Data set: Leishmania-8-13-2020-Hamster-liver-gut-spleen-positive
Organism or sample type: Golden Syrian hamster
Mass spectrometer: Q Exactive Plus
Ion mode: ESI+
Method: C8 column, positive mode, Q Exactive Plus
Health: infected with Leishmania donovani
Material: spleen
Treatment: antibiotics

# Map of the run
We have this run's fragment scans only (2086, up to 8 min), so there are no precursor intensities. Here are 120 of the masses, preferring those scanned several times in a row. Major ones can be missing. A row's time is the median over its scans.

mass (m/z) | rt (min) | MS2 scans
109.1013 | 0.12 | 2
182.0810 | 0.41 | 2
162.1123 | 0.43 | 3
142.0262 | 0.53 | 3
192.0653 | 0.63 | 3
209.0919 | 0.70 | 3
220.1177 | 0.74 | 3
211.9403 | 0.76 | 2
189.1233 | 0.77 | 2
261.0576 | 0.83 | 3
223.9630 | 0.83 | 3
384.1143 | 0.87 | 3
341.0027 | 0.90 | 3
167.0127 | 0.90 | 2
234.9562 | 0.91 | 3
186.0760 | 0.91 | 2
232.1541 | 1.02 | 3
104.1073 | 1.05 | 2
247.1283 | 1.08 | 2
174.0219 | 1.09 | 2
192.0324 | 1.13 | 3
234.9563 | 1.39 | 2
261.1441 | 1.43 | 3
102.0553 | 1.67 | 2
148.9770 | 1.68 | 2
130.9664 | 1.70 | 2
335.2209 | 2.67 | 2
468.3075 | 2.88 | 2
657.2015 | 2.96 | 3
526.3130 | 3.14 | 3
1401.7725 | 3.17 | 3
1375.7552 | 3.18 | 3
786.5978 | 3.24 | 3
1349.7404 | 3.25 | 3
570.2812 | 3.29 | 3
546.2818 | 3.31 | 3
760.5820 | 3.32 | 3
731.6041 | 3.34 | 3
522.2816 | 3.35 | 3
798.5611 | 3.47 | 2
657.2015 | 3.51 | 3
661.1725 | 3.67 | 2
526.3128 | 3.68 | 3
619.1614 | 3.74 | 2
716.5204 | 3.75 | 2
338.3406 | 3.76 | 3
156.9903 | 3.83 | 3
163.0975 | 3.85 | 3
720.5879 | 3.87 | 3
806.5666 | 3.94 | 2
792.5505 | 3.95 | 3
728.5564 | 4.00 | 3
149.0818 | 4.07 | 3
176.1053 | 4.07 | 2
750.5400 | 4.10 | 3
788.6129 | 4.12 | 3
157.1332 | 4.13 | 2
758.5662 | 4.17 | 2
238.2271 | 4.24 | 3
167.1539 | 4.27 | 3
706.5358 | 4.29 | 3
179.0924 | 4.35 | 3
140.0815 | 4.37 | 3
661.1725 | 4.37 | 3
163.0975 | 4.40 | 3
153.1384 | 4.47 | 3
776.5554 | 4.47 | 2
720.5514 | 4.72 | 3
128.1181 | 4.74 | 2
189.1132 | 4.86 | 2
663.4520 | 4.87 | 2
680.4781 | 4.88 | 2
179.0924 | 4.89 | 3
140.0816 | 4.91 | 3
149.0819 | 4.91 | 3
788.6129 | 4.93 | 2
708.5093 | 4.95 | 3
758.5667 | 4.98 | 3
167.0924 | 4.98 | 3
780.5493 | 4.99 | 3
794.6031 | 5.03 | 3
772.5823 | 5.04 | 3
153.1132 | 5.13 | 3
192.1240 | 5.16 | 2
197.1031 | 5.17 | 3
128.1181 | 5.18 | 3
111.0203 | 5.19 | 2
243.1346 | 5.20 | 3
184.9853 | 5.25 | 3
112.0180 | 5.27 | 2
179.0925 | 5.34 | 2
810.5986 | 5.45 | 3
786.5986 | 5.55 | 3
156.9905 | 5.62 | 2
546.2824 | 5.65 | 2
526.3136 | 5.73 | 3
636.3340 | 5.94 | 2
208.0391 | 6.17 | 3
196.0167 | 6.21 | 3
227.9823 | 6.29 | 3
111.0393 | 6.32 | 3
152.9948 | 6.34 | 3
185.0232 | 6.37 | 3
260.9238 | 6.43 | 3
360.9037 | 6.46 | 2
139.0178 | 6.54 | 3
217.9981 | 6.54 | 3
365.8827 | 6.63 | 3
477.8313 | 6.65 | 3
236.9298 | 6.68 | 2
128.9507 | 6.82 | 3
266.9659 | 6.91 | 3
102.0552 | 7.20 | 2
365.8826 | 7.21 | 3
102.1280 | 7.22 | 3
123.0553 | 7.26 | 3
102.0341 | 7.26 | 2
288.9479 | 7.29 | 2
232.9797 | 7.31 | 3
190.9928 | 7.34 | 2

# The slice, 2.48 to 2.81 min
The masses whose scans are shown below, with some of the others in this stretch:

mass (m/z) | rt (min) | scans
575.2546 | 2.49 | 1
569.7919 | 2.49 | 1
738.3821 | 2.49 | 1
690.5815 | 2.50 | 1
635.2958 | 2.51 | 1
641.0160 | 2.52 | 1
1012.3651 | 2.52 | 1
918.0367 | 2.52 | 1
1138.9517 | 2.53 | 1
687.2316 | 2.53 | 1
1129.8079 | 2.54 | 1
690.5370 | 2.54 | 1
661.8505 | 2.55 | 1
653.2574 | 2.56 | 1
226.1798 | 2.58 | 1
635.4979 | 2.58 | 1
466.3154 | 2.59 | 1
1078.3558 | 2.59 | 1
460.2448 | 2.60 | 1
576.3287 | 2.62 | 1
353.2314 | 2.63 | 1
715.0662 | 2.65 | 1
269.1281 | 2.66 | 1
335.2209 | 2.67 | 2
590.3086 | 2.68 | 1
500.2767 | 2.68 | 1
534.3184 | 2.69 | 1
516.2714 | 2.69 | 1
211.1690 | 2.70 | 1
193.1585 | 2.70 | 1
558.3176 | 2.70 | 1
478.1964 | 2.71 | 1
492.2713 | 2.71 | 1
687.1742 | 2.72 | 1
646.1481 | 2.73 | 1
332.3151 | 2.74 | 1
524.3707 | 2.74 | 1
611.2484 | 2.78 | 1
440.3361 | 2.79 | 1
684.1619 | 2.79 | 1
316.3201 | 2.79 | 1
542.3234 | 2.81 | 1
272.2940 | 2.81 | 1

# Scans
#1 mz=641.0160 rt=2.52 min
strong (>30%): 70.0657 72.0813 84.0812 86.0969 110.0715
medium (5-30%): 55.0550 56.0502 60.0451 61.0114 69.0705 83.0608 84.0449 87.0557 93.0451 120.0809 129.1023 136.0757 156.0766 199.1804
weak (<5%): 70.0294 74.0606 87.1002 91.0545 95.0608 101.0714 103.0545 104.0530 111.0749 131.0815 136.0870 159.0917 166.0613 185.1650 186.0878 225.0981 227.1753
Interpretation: Low-mass fragments fit 110.0715 C5H8N3+, 86.0969 C5H12N+, 84.0812 C5H10N+, 72.0813 C4H10N+, 70.0657 C4H8N+. Formula: undetermined. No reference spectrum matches.

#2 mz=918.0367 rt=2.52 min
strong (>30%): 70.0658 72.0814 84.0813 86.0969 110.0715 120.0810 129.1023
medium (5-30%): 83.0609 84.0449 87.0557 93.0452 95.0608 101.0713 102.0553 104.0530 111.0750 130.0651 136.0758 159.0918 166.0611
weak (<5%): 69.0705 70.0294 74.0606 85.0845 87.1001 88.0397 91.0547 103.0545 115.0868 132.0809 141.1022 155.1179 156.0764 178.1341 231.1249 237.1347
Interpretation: Low-mass fragments fit 110.0715 C5H8N3+, 86.0969 C5H12N+, 84.0813 C5H10N+, 72.0814 C4H10N+, 70.0658 C4H8N+. Formula: undetermined. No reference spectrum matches.

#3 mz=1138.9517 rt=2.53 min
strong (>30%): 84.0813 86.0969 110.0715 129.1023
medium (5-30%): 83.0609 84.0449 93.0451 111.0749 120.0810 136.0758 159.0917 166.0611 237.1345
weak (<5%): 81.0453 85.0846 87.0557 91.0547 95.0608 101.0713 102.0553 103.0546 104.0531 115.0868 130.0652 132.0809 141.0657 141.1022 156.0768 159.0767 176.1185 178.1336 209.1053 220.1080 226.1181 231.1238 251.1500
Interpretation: Low-mass fragments fit 120.0810 C8H10N+, 110.0715 C5H8N3+, 86.0969 C5H12N+, 84.0813 C5H10N+, 83.0609 C4H7N2+. Formula: undetermined. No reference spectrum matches.

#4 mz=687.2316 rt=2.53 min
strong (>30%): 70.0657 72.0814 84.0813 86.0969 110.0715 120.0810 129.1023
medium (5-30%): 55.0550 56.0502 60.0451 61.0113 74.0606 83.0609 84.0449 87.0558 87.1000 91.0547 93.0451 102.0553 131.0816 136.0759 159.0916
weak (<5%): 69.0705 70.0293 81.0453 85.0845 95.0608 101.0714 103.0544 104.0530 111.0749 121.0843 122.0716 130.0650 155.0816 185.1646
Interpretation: Low-mass fragments fit 110.0715 C5H8N3+, 86.0969 C5H12N+, 84.0813 C5H10N+, 72.0814 C4H10N+, 70.0657 C4H8N+. Formula: undetermined. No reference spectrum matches.

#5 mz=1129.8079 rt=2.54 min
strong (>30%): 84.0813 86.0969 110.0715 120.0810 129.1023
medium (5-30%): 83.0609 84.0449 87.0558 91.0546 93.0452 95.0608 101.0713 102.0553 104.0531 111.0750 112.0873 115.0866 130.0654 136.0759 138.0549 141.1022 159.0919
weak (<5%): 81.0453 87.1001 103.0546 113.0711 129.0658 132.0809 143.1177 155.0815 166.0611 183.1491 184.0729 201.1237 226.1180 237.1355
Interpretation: Low-mass fragments fit 120.0810 C8H10N+, 110.0715 C5H8N3+, 86.0969 C5H12N+, 84.0813 C5H10N+, 84.0449 C4H6NO+. Formula: undetermined. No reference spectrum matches.

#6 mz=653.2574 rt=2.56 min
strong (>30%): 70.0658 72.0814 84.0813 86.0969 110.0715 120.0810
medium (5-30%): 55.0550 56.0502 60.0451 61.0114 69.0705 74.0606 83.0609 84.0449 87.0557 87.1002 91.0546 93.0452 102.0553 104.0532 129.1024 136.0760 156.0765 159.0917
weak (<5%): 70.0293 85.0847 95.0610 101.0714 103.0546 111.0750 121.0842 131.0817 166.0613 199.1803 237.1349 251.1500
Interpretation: Low-mass fragments fit 110.0715 C5H8N3+, 86.0969 C5H12N+, 84.0813 C5H10N+, 72.0814 C4H10N+, 70.0658 C4H8N+. Formula: undetermined. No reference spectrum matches.

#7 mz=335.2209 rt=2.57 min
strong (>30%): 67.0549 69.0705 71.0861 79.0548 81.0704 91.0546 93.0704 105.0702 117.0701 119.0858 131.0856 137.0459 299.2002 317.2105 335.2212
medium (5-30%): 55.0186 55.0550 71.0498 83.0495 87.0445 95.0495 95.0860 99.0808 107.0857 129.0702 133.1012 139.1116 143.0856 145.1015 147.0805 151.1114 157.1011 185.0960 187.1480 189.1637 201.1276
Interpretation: Ion formula C20H31O4+; adduct and structure open. Confidence 1.00.

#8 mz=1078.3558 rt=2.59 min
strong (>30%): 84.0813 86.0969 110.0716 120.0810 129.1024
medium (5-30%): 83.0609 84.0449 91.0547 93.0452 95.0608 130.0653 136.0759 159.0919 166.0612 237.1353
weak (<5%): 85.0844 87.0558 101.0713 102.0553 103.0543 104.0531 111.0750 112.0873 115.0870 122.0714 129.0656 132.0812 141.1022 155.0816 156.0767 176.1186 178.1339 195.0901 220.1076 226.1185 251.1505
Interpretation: Low-mass fragments fit 120.0810 C8H10N+, 110.0716 C5H8N3+, 86.0969 C5H12N+, 84.0813 C5H10N+, 84.0449 C4H6NO+. Formula: undetermined. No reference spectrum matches.

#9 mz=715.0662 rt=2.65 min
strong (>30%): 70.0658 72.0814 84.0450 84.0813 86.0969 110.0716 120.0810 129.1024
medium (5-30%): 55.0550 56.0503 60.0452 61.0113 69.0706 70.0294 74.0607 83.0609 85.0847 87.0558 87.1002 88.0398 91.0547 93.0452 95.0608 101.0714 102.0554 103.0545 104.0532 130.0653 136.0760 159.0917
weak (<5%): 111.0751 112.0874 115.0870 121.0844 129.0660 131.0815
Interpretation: Low-mass fragments fit 110.0716 C5H8N3+, 86.0969 C5H12N+, 84.0813 C5H10N+, 72.0814 C4H10N+, 70.0658 C4H8N+. Formula: undetermined. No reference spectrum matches.

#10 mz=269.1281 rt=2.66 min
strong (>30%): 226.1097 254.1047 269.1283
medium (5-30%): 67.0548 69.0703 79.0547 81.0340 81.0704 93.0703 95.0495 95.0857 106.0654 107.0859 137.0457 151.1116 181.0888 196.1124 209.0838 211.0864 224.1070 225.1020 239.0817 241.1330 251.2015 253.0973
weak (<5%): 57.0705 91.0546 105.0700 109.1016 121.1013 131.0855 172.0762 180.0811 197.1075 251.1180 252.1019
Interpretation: Ion formula C16H17N2O2+; adduct and structure open. Confidence 0.99.

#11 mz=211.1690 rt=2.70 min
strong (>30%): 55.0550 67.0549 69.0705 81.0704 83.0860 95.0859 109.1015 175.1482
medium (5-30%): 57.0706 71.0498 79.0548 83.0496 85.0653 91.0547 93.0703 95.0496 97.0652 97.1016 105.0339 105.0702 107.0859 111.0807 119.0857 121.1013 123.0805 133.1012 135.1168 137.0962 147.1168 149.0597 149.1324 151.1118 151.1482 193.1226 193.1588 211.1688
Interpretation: Mass differences fit H2O to 193.1588, 2 H2O to 175.1482, C2H4O2 to 151.1482. Likely the lipid FA 13:1;O (C13H24O3, [M+H-H2O]+). Confidence 0.74.

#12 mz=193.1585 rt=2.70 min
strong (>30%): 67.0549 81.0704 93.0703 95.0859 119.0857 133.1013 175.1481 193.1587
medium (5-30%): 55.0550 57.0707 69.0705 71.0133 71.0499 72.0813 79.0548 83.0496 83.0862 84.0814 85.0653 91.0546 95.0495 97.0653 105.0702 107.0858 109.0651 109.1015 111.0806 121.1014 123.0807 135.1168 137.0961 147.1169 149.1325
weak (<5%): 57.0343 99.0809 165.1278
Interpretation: Elutes with scan 11, and together they fit one molecule, C13H24O3, as [M+H-H2O]+ there and [M+H-2H2O]+ here. The ion is then C13H21O+.

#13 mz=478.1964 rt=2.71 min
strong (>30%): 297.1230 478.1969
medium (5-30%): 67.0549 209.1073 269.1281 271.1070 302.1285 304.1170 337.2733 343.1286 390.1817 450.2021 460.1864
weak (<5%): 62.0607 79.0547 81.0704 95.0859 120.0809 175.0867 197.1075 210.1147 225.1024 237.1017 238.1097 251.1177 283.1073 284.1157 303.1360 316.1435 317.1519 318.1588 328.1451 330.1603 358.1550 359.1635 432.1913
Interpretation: Ion formula C26H28N3O6+; adduct and structure open. Confidence 0.99. Class: Tetrapyrroles and derivatives.

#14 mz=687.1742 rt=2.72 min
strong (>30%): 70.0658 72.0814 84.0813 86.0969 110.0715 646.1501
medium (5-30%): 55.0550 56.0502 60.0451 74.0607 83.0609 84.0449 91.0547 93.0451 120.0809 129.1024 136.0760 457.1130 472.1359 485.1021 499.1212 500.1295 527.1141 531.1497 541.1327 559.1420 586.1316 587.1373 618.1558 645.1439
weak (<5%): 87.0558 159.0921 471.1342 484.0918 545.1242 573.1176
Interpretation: Low-mass fragments fit 110.0715 C5H8N3+, 86.0969 C5H12N+, 84.0813 C5H10N+, 72.0814 C4H10N+, 70.0658 C4H8N+. Ranked ion formulas (unconfirmed): C23H36N4O18P+, score 0.34. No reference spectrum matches.

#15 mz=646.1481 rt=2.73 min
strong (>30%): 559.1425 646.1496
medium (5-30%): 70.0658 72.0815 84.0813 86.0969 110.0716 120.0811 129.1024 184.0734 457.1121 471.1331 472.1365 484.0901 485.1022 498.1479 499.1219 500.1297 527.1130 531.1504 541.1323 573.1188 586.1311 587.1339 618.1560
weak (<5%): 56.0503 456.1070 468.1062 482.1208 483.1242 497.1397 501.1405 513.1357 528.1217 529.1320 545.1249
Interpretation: Mass differences fit CO to 618.1560, C2H4O2 to 586.1311. Low-mass fragments fit 110.0716 C5H8N3+, 86.0969 C5H12N+, 84.0813 C5H10N+, 72.0815 C4H10N+, 70.0658 C4H8N+. Formula: undetermined. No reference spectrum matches.

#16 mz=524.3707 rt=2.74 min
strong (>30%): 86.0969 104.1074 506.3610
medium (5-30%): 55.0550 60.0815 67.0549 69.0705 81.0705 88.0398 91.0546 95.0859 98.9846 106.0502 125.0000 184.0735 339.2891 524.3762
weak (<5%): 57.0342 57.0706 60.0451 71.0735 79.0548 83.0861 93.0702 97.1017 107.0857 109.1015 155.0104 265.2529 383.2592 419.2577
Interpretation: Ion formula C26H55NO7P+; adduct and structure open. Confidence 0.97. Class: Glycerophospholipids.

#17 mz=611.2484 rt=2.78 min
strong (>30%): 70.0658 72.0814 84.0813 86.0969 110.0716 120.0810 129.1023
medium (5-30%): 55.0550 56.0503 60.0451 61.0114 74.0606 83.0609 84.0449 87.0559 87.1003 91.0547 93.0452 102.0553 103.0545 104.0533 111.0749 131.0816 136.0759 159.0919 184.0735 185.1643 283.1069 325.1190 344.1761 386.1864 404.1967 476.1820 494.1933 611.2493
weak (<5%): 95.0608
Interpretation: Low-mass fragments fit 110.0716 C5H8N3+, 86.0969 C5H12N+, 84.0813 C5H10N+, 72.0814 C4H10N+, 70.0658 C4H8N+. Formula: undetermined. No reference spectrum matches.

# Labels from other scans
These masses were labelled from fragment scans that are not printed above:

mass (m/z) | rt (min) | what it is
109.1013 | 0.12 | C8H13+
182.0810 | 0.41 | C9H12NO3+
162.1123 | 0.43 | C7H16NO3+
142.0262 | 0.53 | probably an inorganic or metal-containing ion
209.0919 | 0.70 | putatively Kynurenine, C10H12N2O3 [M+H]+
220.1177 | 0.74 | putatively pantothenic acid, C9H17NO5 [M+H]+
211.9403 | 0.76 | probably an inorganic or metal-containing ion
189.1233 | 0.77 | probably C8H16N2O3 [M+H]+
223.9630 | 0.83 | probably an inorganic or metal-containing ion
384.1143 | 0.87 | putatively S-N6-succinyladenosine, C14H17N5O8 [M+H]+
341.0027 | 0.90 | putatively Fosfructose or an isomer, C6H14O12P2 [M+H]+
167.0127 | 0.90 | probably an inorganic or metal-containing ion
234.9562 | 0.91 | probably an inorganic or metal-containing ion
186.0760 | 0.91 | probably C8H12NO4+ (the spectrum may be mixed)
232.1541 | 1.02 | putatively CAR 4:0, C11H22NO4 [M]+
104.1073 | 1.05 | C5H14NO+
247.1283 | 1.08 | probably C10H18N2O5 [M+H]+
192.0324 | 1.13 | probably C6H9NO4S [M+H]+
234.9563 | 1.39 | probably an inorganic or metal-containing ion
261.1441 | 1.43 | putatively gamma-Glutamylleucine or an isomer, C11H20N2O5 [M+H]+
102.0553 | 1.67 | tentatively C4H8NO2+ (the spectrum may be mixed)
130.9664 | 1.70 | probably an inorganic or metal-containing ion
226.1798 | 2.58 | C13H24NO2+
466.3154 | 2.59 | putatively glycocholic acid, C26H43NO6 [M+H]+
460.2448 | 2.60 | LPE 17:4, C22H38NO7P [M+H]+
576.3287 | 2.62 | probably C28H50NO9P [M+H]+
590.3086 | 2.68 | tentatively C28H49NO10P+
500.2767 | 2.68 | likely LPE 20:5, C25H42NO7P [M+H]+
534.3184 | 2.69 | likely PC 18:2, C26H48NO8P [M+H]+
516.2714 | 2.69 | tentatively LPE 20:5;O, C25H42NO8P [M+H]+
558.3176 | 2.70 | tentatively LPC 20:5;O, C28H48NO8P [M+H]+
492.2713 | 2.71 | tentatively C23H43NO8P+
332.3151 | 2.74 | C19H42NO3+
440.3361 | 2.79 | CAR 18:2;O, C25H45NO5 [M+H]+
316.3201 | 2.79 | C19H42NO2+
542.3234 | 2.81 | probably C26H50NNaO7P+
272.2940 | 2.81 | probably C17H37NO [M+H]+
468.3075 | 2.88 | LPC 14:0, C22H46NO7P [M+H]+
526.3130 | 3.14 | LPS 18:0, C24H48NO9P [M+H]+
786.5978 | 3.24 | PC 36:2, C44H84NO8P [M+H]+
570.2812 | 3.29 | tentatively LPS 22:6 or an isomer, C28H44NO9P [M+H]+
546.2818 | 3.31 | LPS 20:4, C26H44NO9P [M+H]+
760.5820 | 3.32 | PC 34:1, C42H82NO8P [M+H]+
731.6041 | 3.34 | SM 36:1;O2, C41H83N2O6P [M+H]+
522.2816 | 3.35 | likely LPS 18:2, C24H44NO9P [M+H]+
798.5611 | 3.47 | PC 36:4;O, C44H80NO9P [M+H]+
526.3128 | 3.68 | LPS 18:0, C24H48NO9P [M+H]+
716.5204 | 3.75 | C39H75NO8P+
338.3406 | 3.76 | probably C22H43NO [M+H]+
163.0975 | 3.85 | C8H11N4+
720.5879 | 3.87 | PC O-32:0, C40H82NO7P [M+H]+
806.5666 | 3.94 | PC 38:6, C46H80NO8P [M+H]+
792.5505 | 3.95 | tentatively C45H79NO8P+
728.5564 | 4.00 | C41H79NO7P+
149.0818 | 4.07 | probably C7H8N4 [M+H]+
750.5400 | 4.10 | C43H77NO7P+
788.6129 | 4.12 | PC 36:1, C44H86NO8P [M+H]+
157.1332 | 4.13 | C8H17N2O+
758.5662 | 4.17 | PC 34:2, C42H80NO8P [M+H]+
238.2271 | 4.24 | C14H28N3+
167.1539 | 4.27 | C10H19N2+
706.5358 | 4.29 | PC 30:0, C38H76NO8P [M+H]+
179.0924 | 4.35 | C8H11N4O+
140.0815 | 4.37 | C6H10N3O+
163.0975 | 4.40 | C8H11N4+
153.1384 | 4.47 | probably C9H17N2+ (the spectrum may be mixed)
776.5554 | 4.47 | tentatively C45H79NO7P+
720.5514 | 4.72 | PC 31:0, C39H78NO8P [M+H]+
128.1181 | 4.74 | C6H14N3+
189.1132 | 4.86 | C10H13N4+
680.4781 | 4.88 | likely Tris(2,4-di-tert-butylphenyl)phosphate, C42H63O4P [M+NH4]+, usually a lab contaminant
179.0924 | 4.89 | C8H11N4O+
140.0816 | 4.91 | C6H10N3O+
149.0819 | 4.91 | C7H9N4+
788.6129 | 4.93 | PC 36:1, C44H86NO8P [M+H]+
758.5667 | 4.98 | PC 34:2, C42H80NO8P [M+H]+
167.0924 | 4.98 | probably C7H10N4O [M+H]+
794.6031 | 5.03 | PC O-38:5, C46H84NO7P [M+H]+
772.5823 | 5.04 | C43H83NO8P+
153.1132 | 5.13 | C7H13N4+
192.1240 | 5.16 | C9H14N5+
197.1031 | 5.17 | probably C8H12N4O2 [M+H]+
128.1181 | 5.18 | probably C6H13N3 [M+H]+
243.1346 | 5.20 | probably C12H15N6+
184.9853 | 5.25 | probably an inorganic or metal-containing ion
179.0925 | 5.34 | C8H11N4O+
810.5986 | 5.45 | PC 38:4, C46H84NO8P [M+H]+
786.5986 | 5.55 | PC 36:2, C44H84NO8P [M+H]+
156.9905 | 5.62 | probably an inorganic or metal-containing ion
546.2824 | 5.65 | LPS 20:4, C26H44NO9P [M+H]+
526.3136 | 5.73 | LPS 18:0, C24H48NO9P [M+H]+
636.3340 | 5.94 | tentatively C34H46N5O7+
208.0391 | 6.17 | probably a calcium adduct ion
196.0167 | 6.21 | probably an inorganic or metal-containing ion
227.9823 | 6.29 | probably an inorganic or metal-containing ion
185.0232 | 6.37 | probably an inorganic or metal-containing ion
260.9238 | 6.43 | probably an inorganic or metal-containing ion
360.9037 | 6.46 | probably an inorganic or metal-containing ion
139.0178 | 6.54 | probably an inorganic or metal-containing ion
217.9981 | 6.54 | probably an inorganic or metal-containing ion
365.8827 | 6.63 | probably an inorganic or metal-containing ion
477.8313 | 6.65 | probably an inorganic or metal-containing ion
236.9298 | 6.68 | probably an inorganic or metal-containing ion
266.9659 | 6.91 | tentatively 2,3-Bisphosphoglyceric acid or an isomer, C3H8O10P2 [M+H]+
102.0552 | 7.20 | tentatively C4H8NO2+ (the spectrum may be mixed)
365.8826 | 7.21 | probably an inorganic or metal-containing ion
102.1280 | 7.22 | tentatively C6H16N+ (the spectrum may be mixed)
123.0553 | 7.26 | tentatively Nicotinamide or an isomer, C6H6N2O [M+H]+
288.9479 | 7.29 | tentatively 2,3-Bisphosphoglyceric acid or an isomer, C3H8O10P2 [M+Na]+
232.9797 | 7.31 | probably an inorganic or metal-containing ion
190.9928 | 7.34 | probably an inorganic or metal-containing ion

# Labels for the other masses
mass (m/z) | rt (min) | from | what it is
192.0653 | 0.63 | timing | probably [M+H-NH3]+ of the molecule that gives 209.0919 (putatively Kynurenine)
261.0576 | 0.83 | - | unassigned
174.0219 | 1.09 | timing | probably [M+H-H2O]+ of the molecule that gives 192.0324 (C6H9NO4S)
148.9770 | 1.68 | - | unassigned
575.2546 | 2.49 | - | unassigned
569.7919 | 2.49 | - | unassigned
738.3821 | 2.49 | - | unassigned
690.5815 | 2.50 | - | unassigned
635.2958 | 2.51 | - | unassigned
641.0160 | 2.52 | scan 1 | unassigned
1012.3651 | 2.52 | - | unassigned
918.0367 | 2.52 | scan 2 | unassigned
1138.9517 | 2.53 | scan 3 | unassigned
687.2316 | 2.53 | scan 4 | unassigned
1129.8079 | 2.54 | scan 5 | unassigned
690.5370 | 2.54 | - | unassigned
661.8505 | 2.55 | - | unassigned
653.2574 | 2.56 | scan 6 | unassigned
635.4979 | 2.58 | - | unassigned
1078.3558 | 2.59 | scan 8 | unassigned
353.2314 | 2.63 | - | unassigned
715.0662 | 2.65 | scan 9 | unassigned
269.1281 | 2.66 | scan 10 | C16H17N2O2+
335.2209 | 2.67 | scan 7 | C20H31O4+
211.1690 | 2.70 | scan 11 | likely FA 13:1;O, C13H24O3 [M+H-H2O]+
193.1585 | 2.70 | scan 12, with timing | probably [M+H-2H2O]+ of the molecule that gives 211.1690 (likely FA 13:1;O)
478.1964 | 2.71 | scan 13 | C26H28N3O6+
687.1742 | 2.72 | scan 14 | unassigned
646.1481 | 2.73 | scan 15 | unassigned
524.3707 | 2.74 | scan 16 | C26H55NO7P+
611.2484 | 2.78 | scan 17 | unassigned
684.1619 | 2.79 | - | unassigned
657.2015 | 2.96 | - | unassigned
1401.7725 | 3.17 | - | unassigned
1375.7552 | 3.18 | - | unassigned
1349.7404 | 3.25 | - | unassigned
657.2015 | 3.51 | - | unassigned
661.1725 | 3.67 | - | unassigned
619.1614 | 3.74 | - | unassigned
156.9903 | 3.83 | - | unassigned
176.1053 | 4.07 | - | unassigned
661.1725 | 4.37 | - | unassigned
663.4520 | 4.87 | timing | probably [M+H]+ of the molecule that gives 680.4781 (likely Tris(2,4-di-tert-butylphenyl)phosphate), usually a lab contaminant
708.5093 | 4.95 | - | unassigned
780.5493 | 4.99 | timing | probably [M+Na]+ of the molecule that gives 758.5667 (PC 34:2)
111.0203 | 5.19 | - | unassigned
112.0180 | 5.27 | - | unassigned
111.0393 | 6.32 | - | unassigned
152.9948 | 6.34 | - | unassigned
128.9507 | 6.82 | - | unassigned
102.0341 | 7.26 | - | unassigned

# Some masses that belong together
- At 0.70 min, 2 masses probably come from one molecule, putatively Kynurenine (C10H12N2O3): 209.0919 [M+H]+ and 192.0653 [M+H-NH3]+.
- At 1.13 min, 2 masses probably come from one molecule, C6H9NO4S: 192.0324 [M+H]+ and 174.0219 [M+H-H2O]+.
- At 2.70 min, 2 masses probably come from one molecule, likely FA 13:1;O (C13H24O3): 211.1690 [M+H-H2O]+ and 193.1585 [M+H-2H2O]+.
- At 4.88 min, 2 masses probably come from one molecule, likely Tris(2,4-di-tert-butylphenyl)phosphate (C42H63O4P), usually a lab contaminant: 680.4781 [M+NH4]+ and 663.4520 [M+H]+.
- At 4.98 min, 2 masses probably come from one molecule, PC 34:2 (C42H80NO8P): 758.5667 [M+H]+ and 780.5493 [M+Na]+.